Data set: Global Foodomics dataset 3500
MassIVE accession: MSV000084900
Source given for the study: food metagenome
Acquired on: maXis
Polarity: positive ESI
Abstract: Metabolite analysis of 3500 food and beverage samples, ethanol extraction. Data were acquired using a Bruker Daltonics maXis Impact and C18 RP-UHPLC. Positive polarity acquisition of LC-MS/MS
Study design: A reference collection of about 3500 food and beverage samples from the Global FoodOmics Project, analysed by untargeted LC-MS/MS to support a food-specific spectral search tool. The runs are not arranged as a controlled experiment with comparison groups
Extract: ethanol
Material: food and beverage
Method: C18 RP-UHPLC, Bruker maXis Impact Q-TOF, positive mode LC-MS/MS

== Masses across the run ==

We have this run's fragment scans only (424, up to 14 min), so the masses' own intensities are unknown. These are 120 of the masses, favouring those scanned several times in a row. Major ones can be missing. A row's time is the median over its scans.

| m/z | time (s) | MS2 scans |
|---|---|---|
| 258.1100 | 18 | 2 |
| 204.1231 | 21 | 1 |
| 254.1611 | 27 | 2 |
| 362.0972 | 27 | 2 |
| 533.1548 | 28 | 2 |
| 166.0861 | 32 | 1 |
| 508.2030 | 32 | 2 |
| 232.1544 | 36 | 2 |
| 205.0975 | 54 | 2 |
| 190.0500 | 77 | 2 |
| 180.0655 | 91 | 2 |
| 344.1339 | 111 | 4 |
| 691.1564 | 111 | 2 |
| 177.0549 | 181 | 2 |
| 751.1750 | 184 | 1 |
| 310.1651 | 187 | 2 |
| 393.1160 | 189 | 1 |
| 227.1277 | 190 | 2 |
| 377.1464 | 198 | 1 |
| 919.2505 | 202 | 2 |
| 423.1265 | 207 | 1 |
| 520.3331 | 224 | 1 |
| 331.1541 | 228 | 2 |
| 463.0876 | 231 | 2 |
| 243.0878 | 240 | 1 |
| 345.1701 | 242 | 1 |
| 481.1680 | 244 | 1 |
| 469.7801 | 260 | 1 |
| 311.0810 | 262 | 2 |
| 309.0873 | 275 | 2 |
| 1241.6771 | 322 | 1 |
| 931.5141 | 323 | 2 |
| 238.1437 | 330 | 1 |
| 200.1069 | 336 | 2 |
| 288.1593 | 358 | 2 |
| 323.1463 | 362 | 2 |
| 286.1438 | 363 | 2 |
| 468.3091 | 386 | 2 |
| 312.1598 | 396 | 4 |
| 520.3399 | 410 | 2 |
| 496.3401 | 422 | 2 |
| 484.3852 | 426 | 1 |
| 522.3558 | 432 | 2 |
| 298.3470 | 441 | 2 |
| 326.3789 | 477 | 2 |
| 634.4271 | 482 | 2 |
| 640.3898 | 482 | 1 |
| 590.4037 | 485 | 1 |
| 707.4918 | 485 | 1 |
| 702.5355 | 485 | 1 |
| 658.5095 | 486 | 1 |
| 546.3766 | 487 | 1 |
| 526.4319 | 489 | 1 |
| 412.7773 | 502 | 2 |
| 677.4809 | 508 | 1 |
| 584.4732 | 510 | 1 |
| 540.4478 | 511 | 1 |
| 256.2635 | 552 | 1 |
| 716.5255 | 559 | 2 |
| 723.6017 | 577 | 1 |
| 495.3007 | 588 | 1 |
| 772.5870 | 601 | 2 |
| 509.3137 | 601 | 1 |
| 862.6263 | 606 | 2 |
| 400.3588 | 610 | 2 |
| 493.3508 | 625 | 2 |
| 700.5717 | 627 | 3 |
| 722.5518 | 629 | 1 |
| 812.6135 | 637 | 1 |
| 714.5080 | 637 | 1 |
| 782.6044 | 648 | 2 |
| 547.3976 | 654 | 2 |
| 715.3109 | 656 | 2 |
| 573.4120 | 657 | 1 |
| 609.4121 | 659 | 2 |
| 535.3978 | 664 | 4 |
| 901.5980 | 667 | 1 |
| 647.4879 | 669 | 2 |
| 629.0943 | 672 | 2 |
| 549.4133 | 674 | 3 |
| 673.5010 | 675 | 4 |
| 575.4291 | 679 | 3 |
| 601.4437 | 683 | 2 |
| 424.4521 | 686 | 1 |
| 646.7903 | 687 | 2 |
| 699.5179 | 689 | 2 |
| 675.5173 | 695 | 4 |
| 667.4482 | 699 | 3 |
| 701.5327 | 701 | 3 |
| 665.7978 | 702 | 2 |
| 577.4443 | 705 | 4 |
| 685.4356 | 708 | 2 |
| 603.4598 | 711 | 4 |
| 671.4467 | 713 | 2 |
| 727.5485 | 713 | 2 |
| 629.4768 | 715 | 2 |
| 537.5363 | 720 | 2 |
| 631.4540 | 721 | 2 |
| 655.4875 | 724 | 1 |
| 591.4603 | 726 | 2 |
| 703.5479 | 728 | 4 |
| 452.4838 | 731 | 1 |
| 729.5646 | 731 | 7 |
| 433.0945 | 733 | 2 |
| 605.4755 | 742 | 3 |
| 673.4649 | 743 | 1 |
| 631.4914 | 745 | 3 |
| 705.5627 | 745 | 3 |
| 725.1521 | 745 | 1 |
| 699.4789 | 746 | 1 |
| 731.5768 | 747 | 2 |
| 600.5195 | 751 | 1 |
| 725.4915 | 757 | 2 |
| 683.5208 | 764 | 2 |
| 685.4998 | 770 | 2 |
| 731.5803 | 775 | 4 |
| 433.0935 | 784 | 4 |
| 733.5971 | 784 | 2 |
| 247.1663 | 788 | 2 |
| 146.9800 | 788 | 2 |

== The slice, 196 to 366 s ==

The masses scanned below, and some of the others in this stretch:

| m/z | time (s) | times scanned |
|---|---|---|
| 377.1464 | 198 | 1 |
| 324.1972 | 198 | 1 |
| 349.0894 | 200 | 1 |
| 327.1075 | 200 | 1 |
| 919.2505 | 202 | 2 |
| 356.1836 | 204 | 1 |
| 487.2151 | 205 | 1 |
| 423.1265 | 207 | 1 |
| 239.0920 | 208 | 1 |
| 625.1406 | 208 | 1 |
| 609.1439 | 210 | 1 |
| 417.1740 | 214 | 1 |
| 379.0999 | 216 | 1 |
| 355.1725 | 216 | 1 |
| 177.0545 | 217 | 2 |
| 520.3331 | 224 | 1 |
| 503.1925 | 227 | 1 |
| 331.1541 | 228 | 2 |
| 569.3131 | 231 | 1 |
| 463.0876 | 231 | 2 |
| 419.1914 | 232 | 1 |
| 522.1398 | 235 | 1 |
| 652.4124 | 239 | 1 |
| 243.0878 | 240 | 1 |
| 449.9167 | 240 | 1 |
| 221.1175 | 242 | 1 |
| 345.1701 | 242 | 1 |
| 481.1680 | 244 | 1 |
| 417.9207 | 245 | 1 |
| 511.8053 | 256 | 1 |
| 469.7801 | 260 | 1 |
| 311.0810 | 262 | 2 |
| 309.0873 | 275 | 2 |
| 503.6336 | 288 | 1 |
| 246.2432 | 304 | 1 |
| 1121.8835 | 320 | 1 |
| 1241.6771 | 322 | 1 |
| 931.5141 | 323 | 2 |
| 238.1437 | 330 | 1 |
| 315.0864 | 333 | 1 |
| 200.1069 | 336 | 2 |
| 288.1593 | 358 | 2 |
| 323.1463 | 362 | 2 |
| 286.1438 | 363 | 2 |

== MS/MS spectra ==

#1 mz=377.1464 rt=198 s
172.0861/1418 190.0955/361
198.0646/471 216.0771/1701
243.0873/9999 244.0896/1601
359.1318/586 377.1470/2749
[M+H]+ of C17H20N4O6: Riboflavin, Cc1cc2nc3c(=O)[nH]c(=O)nc-3n(CC(O)C(O)C(O)CO)c2cc1C. Confidence 0.95. Class: Pteridines and derivatives.
Peak assignments:
- m/z 172.0861 C10H10N3+
- m/z 216.0771 C11H10N3O2+
- m/z 243.0873 C12H11N4O2+ from *n1c2nc(=O)[nH]c(=O)c-2nc2cc(C)c(C)cc21
- m/z 377.1470 precursor
Ranked candidates for C17H20N4O6 [M+H]+:
- Riboflavin, Cc1cc2nc3c(=O)[nH]c(=O)nc-3n(CC(O)C(O)C(O)CO)c2cc1C: 95%
- other: 5%

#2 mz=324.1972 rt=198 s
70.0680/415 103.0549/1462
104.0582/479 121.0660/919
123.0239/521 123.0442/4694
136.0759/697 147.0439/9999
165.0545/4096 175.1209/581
By mass alone: 136.0759 C8H10NO+, 123.0442 C7H7O2+.

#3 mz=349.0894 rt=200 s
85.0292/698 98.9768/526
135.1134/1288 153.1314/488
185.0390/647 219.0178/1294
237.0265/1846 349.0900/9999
Composition C15H18NaO8+; not identified further. Another ion of the same compound would help confirm this.

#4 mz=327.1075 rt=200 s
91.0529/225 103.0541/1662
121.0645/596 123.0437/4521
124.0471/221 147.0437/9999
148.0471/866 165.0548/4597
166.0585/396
Formula C15H18O8, ion [M+H]+. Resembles 3-[2-[(2S,3R,4S,5S,6R)-3,4,5-trihydroxy-6-(hydroxymethyl)oxan-2-yl]oxyphenyl]prop-2-enoic acid (O=C(O)C=Cc1ccccc1OC1OC(CO)C(O)C(O)C1O) but not peak for peak; possibly an isomer. The spectrum does not separate it from 3-[4-[(2S,3R,4S,5S,6R)-3,4,5-trihydroxy-6-(hydroxymethyl)oxan-2-yl]oxyphenyl]prop-2-enoic acid (O=C(O)C=Cc1ccc(OC2OC(CO)C(O)C(O)C2O)cc1).
Peak assignments:
- m/z 103.0541 C8H7+
- m/z 121.0645 C8H9O+
- m/z 123.0437 C7H7O2+
- m/z 147.0437 C9H7O2+
- m/z 165.0548 C9H9O3+

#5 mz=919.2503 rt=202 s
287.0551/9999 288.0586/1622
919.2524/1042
Tentatively COc1cc(C=CC(=O)OCC2OC(Oc3cc4c(OC5OC(CO)C(O)C(O)C5O)cc(O)cc4[o+]c3-c3ccc(O)c(O)c3)C(OC3OCC(O)C(O)C3O)C(O)C2O)ccc1O or a related isomer (C42H47O23, [M]+). Confidence 0.52. Class: Flavonoids.
Peak assignments:
- m/z 287.0551 C15H11O6+
- m/z 919.2524 precursor
Ranked candidates for C42H47O23 [M]+:
- COc1cc(C=CC(=O)OCC2OC(Oc3cc4c(OC5OC(CO)C(O)C(O)C5O)cc(O)cc4[o+]c3-c3ccc(O)c(O)c3)C(OC3OCC(O)C(O)C3O)C(O)C2O)ccc1O: 14%
- COc1cc(C=CC(=O)OCC2OC(OCC3OC(Oc4cc5c(O)cc(O)cc5[o+]c4-c4ccc(O)c(O)c4)C(OCC4OC(O)C(O)C4O)C(O)C3O)C(O)C(O)C2O)ccc1O: 8%
- Cyanidin 3-xylosyl(feruloylglucosyl)galactoside, COc1cc(C=CC(=O)OCC2OC(OCC3OC(Oc4cc5c(O)cc(O)cc5[o+]c4-c4ccc(O)c(O)c4)C(OC4OCC(O)C(O)C4O)C(O)C3O)C(O)C(O)C2O)ccc1O: 7%
- other: 71%

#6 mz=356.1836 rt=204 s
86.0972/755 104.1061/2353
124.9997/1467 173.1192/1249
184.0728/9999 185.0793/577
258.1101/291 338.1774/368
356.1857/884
Likely the lipid LPC 6:0 (C14H30NO7P, [M+H]+). Confidence 0.75.
Peak assignments:
- m/z 86.0972 C5H12N+
- m/z 104.1061 C5H14NO+
- m/z 124.9997 C2H6O4P+
- m/z 173.1192 C12H15N+•
- m/z 184.0728 C5H15NO4P+
- m/z 356.1857 precursor

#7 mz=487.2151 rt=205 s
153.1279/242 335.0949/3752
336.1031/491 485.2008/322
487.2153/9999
C21H36NaO11+; most likely C21H36O11 as [M+Na]+. No structure assigned. Confidence 0.72.
Peak assignments:
- m/z 153.1279 C10H17O+
- m/z 335.0949 C11H20NaO10+
- m/z 487.2153 precursor

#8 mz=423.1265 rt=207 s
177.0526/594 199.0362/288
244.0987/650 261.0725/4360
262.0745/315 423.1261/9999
C18H24NaO10+; most likely C18H24O10 as [M+Na]+. No structure assigned. Confidence 0.78.
Peak assignments:
- m/z 177.0526 C8H10NaO3+
- m/z 199.0362 C10H8NaO3+
- m/z 261.0725 C12H14NaO5+
- m/z 423.1261 precursor

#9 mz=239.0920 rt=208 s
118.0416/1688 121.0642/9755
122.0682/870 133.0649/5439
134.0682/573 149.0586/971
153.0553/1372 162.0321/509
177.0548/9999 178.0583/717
C12H15O5+; most likely C12H14O5 as [M+H]+. No structure assigned. Confidence 0.81.
Peak assignments:
- m/z 118.0416 C8H6O+•
- m/z 121.0642 C8H9O+
- m/z 133.0649 C9H9O+
- m/z 149.0586 C9H9O2+ (C3H6O3 lost)
- m/z 153.0553 C8H9O3+ (C4H6O2 lost)
- m/z 177.0548 C10H9O3+ (C2H6O2 lost)

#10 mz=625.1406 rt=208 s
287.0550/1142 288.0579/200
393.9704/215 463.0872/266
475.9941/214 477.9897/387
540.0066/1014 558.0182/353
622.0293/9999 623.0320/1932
Ion formula probably C27H29O17+. A better scan would help confirm this. Much of the strong signal is not assigned to this ion.

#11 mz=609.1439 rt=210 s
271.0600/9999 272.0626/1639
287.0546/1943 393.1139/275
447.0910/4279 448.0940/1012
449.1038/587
C27H29O16+; most likely C27H28O16 as [M+H]+. No structure assigned. Confidence 0.95.
Peak assignments:
- m/z 271.0600 C15H11O5+
- m/z 287.0546 C15H11O6+
- m/z 447.0910 C21H19O11+
Ranked candidates for C27H28O16 [M+H]+:
- O=C(O)C1OC(Oc2cc(O)c3c(=O)cc(-c4ccc(OC5OC(CO)C(O)C(O)C5O)cc4)oc3c2)C(O)C(O)C1O (in silico): 10%
- O=C(O)C1OC(Oc2ccc(-c3cc(=O)c4c(O)cc(OC5OC(CO)C(O)C(O)C5O)cc4o3)cc2)C(O)C(O)C1O (in silico): 6%
- other: 84%

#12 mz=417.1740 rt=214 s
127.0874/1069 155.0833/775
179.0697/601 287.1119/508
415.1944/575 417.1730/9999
Ion formula probably C19H29O10+. A better scan would help confirm this.

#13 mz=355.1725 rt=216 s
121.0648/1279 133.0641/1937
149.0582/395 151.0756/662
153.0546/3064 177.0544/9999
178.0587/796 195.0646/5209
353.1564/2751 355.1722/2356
Ion formula probably C16H28NaO7+. A better scan would help confirm this. Confidence 0.86.
Peak assignments:
- m/z 121.0648 C8H9O+
- m/z 133.0641 C9H9O+
- m/z 151.0756 C9H11O2+
- m/z 153.0546 C8H9O3+
- m/z 177.0544 C10H9O3+
- m/z 195.0646 C10H11O4+
- m/z 355.1722 precursor
Ranked candidates for C16H28O7 [M+Na]+:
- C=CC(C)(CCC=C(C)CO)OC1OC(CO)C(O)C(O)C1O: 9%
- C=CC(C)(O)CC=CC(C)(C)OC1OC(CO)C(O)C(O)C1O: 5%
- CC(C)=CCCC(C)=CC(O)OC1OC(CO)C(O)C(O)C1O: 5%
- C=CC(C)(CCC(O)C(=C)C)OC1OC(CO)C(O)C(O)C1O: 4%
- other: 77%

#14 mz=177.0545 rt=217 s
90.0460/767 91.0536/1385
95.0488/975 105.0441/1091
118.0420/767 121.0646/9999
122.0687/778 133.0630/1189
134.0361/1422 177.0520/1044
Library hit: herniarin; C10H8O3; [M+H]+; COc1ccc2ccc(=O)oc2c1.
Peak assignments:
- m/z 91.0536 C7H7+ (C3H2O3 lost)
- m/z 95.0488 C6H7O+ (C4H2O2 lost)
- m/z 121.0646 C8H9O+ (C2O2 lost)
- m/z 134.0361 C8H6O2+•

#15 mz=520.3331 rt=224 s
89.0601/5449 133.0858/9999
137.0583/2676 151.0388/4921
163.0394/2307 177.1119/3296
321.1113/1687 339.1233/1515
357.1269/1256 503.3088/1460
Likely undecaethylene glycol, OCCOCCOCCOCCOCCOCCOCCOCCOCCOCCOCCO (C22H46O12, [M+NH4]+). Confidence 0.74.
Peak assignments:
- m/z 89.0601 C4H9O2+ from *CCOCCO
- m/z 133.0858 C6H13O3+ from *CCOCCOCCO
- m/z 151.0388 C8H7O3+
- m/z 163.0394 C9H7O3+
- m/z 177.1119 C8H17O4+ from *CCOCCOCCOCCO
Ranked candidates for C22H46O12 [M+NH4]+:
- undecaethylene glycol, OCCOCCOCCOCCOCCOCCOCCOCCOCCOCCOCCO: 74%
- other: 26%

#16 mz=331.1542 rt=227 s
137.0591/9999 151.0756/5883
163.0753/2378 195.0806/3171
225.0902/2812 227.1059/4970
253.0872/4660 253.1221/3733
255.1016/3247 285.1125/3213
Composition C19H23O5+; not identified further. Confidence 1.00.
Peak assignments:
- m/z 137.0591 C8H9O2+
- m/z 151.0756 C9H11O2+
- m/z 163.0753 C10H11O2+
- m/z 195.0806 C14H11O+
- m/z 225.0902 C15H13O2+
- m/z 227.1059 C15H15O2+
- m/z 253.1221 C17H17O2+ (C2H6O3 lost)
- m/z 255.1016 C16H15O3+ (C3H8O2 lost)
- m/z 285.1125 C17H17O4+ (C2H6O lost)

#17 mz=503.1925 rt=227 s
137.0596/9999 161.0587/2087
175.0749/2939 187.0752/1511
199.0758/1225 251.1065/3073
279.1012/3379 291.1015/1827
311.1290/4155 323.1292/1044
Neutral formula C26H32O11 ([M+H-H2O]+); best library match Dehydrodiconiferyl alcohol 4-O-beta-D-glucopyranoside, SMILES COc1cc(C2Oc3c(OC)cc(C=CCO)cc3C2CO)ccc1OC1OC(CO)C(O)C(O)C1O. A positional isomer or stereoisomer could give the same spectrum.
Peak assignments:
- m/z 137.0596 C8H9O2+
- m/z 161.0587 C10H9O2+
- m/z 175.0749 C11H11O2+
- m/z 187.0752 C12H11O2+
- m/z 199.0758 C13H11O2+
- m/z 251.1065 C17H15O2+
- m/z 279.1012 C18H15O3+
- m/z 291.1015 C19H15O3+

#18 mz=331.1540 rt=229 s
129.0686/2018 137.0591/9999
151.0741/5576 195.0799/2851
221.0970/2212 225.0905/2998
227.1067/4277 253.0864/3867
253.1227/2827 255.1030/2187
C19H23O5+; most likely C19H22O5 as [M+H]+. No structure assigned. Confidence 0.98.
Peak assignments:
- m/z 137.0591 C8H9O2+
- m/z 195.0799 C14H11O+
- m/z 225.0905 C15H13O2+
- m/z 227.1067 C15H15O2+
- m/z 253.0864 C16H13O3+
- m/z 253.1227 C17H17O2+ (C2H6O3 lost)

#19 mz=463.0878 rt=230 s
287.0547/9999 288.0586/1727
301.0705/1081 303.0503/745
Composition C21H19O12+; not identified further. Confidence 0.99.
Peak assignments:
- m/z 287.0547 C15H11O6+
- m/z 301.0705 C16H13O6+
- m/z 303.0503 C15H11O7+
Ranked candidates:
- O=C(O)C1OC(Oc2cc3c(O)cc(O)cc3[o+]c2-c2ccc(O)c(O)c2)C(O)C(O)C1O as [M]+: 10%
- O=C(O)C1OC(Oc2cc(O)c3cc(O)c(-c4ccc(O)c(O)c4)[o+]c3c2)C(O)C(O)C1O as [M]+: 5%
- Luteolin 7-glucuronide, O=C(O)C1OC(Oc2cc(O)c3c(=O)cc(-c4ccc(O)c(O)c4)oc3c2)C(O)C(O)C1O as [M+H]+: 4%
- other: 81%

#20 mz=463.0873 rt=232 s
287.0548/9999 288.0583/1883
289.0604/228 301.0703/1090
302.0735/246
Composition C21H19O12+; not identified further. Confidence 0.99. Class: Flavonoids.
Peak assignments:
- m/z 287.0548 C15H11O6+
- m/z 301.0703 C16H13O6+
Ranked candidates:
- O=C(O)C1OC(Oc2cc3c(O)cc(O)cc3[o+]c2-c2ccc(O)c(O)c2)C(O)C(O)C1O as [M]+: 10%
- O=C(O)C1OC(Oc2cc(O)c3cc(O)c(-c4ccc(O)c(O)c4)[o+]c3c2)C(O)C(O)C1O as [M]+: 5%
- Luteolin 7-glucuronide, O=C(O)C1OC(Oc2cc(O)c3c(=O)cc(-c4ccc(O)c(O)c4)oc3c2)C(O)C(O)C1O as [M+H]+: 4%
- other: 81%

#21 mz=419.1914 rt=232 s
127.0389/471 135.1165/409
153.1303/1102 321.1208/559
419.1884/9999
Ion formula probably C19H31O10+. Another ion of the same compound would help confirm this.

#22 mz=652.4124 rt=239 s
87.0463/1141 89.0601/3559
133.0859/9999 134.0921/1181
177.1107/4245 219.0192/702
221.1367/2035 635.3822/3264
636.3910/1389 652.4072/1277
Likely HO-PEG14-OH, OCCOCCOCCOCCOCCOCCOCCOCCOCCOCCOCCOCCOCCOCCO (C28H58O15, [M+NH4]+). Confidence 0.74. Class: Organooxygen compounds. A better scan would help confirm this.
Peak assignments:
- m/z 89.0601 C4H9O2+ from *CCOCCO
- m/z 133.0859 C6H13O3+ from *CCOCCOCCO
- m/z 635.3822 C28H59O15+ (NH3 lost)
- m/z 652.4072 precursor
Ranked candidates for C28H58O15 [M+NH4]+:
- HO-PEG14-OH, OCCOCCOCCOCCOCCOCCOCCOCCOCCOCCOCCOCCOCCOCCO: 74%
- other: 26%

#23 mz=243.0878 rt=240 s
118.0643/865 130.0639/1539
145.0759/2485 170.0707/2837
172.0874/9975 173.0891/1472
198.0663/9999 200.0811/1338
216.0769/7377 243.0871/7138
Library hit: lumichrome; C12H10N4O2; [M+H]+; Cc1cc2nc3[nH]c(=O)[nH]c(=O)c3nc2cc1C.
Peak assignments:
- m/z 118.0643 C8H8N+
- m/z 145.0759 C9H9N2+ (C3H2N2O2 lost)
- m/z 170.0707 C10H8N3+ (C2H3NO2 lost)
- m/z 172.0874 C10H10N3+ (C2HNO2 lost)
- m/z 198.0663 C11H8N3O+ (CH3NO lost)
- m/z 200.0811 C11H10N3O+ (HNCO lost)
- m/z 216.0769 C11H10N3O2+ (HCN lost)
- m/z 243.0871 precursor

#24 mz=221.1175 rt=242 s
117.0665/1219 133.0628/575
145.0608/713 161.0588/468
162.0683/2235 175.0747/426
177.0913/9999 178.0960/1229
Ion formula probably C13H17O3+. This spectrum alone may not be enough to confirm it. Confidence 0.84.
Peak assignments:
- m/z 161.0588 C10H9O2+ (C3H8O lost)
- m/z 162.0683 C10H10O2+•
- m/z 175.0747 C11H11O2+ (C2H6O lost)
- m/z 177.0913 C11H13O2+ (C2H4O lost)
Ranked candidates:
- COc1cc(CCC=O)cc2c1OC(C)C2 as [M+H]+: 12%
- 2-methoxy-6-(oxiran-2-ylmethyl)-4-prop-2-enylphenol, C=CCc1cc(CC2CO2)c(O)c(OC)c1 as [M+H]+: 4%
- 3-(2-hydroxy-3-methoxy-5-prop-2-enylphenyl)propane-1,2-diol, C=CCc1cc(CC(O)CO)c(O)c(OC)c1 as [M+H-H2O]+: 3%
- other: 81%

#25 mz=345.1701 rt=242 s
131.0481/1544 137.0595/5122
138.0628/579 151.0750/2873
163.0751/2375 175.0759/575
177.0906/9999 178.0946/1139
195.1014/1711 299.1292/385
C20H25O5+; most likely C20H24O5 as [M+H]+. No structure assigned. Confidence 0.92.
Peak assignments:
- m/z 131.0481 C9H7O+
- m/z 137.0595 C8H9O2+
- m/z 151.0750 C9H11O2+
- m/z 163.0751 C10H11O2+
- m/z 175.0759 C11H11O2+
- m/z 177.0906 C11H13O2+
- m/z 195.1014 C11H15O3+

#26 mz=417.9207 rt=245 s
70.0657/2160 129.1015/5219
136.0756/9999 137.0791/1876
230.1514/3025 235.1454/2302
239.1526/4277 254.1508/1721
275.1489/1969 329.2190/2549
By mass alone: 136.0756 C8H10NO+, 70.0657 C4H8N+. Commonly read as 136.0756 (tyrosine immonium), 70.0657 (proline immonium), though other structures fit.

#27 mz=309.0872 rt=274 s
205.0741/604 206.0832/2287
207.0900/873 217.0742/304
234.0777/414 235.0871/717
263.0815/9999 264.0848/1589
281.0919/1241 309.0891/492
Likely Flazin, O=C(O)c1cc2c([nH]c3ccccc32)c(-c2ccc(CO)o2)n1 (C17H12N2O4, [M+H]+). Confidence 0.81.
Peak assignments:
- m/z 206.0832 C14H10N2+•
- m/z 235.0871 C15H11N2O+ (C2H2O3 lost)
- m/z 263.0815 C16H11N2O2+ (CH2O2 lost)
- m/z 281.0919 C16H13N2O3+ (CO lost)
- m/z 309.0891 precursor
Ranked candidates for C17H12N2O4 [M+H]+:
- Flazin, O=C(O)c1cc2c([nH]c3ccccc32)c(-c2ccc(CO)o2)n1: 81%
- other: 19%

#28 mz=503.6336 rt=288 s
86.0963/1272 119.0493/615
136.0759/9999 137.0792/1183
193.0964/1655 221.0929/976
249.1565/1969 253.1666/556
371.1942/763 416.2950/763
By mass alone: 136.0759 C8H10NO+, 86.0963 C5H12N+. Commonly read as 136.0759 (tyrosine immonium), though other structures fit.

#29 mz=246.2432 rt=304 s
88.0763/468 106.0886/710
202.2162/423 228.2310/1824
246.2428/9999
Composition C14H32NO2+; not identified further. Confidence 1.00.
Peak assignments:
- m/z 88.0763 C4H10NO+
- m/z 202.2162 C12H28NO+ (C2H4O lost)
- m/z 228.2310 C14H30NO+ (H2O lost)
- m/z 246.2428 precursor
Ranked candidates:
- 2-[decyl(2-hydroxyethyl)amino]ethanol, CCCCCCCCCCN(CCO)CCO as [M+H]+: 16%
- Myristic acid, CCCCCCCCCCCCCC(=O)O as [M+NH4]+: 6%
- other: 78%

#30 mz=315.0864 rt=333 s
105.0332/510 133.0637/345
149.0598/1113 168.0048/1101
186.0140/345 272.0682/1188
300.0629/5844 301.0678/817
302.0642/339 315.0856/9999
Tentative: Pectolinarigenin (C17H14O6, [M+H]+), COc1ccc(-c2cc(=O)c3c(O)c(OC)c(O)cc3o2)cc1, or a close isomer. Could also be Velutin (COc1cc(O)c2c(=O)cc(-c3ccc(O)c(OC)c3)oc2c1).
Peak assignments:
- m/z 133.0637 C9H9O+
- m/z 168.0048 C7H4O5+•
- m/z 272.0682 C15H12O5+•
- m/z 300.0629 C16H12O6+•
- m/z 315.0856 precursor

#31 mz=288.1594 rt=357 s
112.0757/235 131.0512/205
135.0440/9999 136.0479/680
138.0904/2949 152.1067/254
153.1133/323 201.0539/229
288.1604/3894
Piperanine, C17H21NO3, [M+H]+, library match (level 2). SMILES O=C(C=CCCc1ccc2c(c1)OCO2)N1CCCCC1.
Peak assignments:
- m/z 135.0440 C8H7O2+ methylenedioxybenzyl or methoxybenzoyl
- m/z 138.0904 C8H12NO+ from *C=CC(=O)N1CCCCC1
- m/z 152.1067 C9H14NO+ from *CC=CC(=O)N1CCCCC1
- m/z 288.1604 precursor

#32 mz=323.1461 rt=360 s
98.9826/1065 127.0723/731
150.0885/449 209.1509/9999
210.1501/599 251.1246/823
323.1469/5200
Not annotated.

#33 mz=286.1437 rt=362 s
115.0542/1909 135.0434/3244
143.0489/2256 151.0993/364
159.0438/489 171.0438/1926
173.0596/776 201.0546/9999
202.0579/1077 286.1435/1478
Putatively Piperine (C17H19NO3, [M+H]+): O=C(C=CC=Cc1ccc2c(c1)OCO2)N1CCCCC1.
Peak assignments:
- m/z 115.0542 C9H7+
- m/z 135.0434 C8H7O2+
- m/z 143.0489 C10H7O+
- m/z 159.0438 C10H7O2+
- m/z 171.0438 C11H7O2+
- m/z 173.0596 C11H9O2+ from *C=CC=Cc1ccc2c(c1)OCO2
- m/z 201.0546 C12H9O3+ from *C(=O)C=CC=Cc1ccc2c(c1)OCO2
- m/z 286.1435 precursor

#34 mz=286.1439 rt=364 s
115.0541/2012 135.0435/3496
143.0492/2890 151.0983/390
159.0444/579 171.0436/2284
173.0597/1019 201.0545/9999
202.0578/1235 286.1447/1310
Neutral formula C17H19NO3 ([M+H]+); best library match Piperine, SMILES O=C(C=CC=Cc1ccc2c(c1)OCO2)N1CCCCC1.
Peak assignments:
- m/z 115.0541 C9H7+
- m/z 135.0435 C8H7O2+
- m/z 143.0492 C10H7O+
- m/z 159.0444 C10H7O2+
- m/z 171.0436 C11H7O2+
- m/z 173.0597 C11H9O2+ from *C=CC=Cc1ccc2c(c1)OCO2
- m/z 201.0545 C12H9O3+ from *C(=O)C=CC=Cc1ccc2c(c1)OCO2
- m/z 286.1447 precursor

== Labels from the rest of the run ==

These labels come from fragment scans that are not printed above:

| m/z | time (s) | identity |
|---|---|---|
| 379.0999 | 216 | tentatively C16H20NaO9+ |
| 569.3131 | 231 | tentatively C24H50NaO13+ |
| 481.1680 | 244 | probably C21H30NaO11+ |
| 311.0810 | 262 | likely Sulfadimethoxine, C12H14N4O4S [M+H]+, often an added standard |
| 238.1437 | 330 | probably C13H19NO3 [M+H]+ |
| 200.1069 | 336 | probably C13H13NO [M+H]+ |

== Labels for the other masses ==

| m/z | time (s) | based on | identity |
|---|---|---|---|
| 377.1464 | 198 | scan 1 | Riboflavin, C17H20N4O6 [M+H]+ |
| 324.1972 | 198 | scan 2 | unassigned |
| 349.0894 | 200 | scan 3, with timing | probably [M+Na]+ of the molecule that gives 327.1075 (C15H18O8) |
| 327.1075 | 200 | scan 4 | tentatively 3-[2-[(2S,3R,4S,5S,6R)-3,4,5-trihydroxy-6-(hydroxymethyl)oxan-2-yl]oxyphenyl]prop-2-enoic acid or an isomer, C15H18O8 [M+H]+ |
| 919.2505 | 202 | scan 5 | tentatively COc1cc(C=CC(=O)OCC2OC(Oc3cc4c(OC5OC(CO)C(O)C(O)C5O)cc(O)cc4[o+]c3-c3ccc(O)c(O)c3)C(OC3OCC(O)C(O)C3O)C(O)C2O)ccc1O or an isomer, C42H47O23 [M]+ |
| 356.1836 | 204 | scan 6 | likely LPC 6:0, C14H30NO7P [M+H]+ |
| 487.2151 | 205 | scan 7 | probably C21H36O11 [M+Na]+ |
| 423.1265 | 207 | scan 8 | probably C18H24O10 [M+Na]+ |
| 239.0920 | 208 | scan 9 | probably C12H14O5 [M+H]+ |
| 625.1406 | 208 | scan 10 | tentatively C27H29O17+ (the spectrum may be mixed) |
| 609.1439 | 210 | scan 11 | probably C27H28O16 [M+H]+ |
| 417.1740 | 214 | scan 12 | tentatively C19H29O10+ |
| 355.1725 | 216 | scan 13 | tentatively C16H28NaO7+ |
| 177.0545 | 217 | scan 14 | putatively herniarin, C10H8O3 [M+H]+ |
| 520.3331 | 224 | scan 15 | likely undecaethylene glycol, C22H46O12 [M+NH4]+, usually a lab contaminant |
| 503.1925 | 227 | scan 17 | putatively Dehydrodiconiferyl alcohol 4-O-beta-D-glucopyranoside or an isomer, C26H32O11 [M+H-H2O]+ |
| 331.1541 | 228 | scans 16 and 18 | probably C19H22O5 [M+H]+ |
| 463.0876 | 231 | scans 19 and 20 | C21H19O12+ |
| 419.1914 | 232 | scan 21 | tentatively C19H31O10+ |
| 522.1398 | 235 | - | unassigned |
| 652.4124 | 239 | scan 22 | likely HO-PEG14-OH, C28H58O15 [M+NH4]+, usually a lab contaminant |
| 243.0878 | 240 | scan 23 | putatively lumichrome, C12H10N4O2 [M+H]+ |
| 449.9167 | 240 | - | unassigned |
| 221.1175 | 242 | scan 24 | tentatively C13H17O3+ |
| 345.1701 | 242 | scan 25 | probably C20H24O5 [M+H]+ |
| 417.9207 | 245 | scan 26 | unassigned |
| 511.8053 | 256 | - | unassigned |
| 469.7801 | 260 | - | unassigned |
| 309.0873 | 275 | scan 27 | likely Flazin, C17H12N2O4 [M+H]+ |
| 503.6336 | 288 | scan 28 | unassigned |
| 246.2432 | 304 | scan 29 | C14H32NO2+ |
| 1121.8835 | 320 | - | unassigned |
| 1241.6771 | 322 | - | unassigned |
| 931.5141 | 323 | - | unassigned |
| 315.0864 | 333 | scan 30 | tentatively Pectolinarigenin or an isomer, C17H14O6 [M+H]+ |
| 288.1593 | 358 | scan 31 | putatively Piperanine, C17H21NO3 [M+H]+ |
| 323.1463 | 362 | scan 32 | unassigned |
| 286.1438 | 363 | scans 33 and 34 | putatively Piperine, C17H19NO3 [M+H]+ |

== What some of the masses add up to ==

- At 200 s, 2 masses probably come from one molecule, tentatively 3-[2-[(2S,3R,4S,5S,6R)-3,4,5-trihydroxy-6-(hydroxymethyl)oxan-2-yl]oxyphenyl]prop-2-enoic acid or an isomer (C15H18O8): 327.1075 [M+H]+ and 349.0894 [M+Na]+.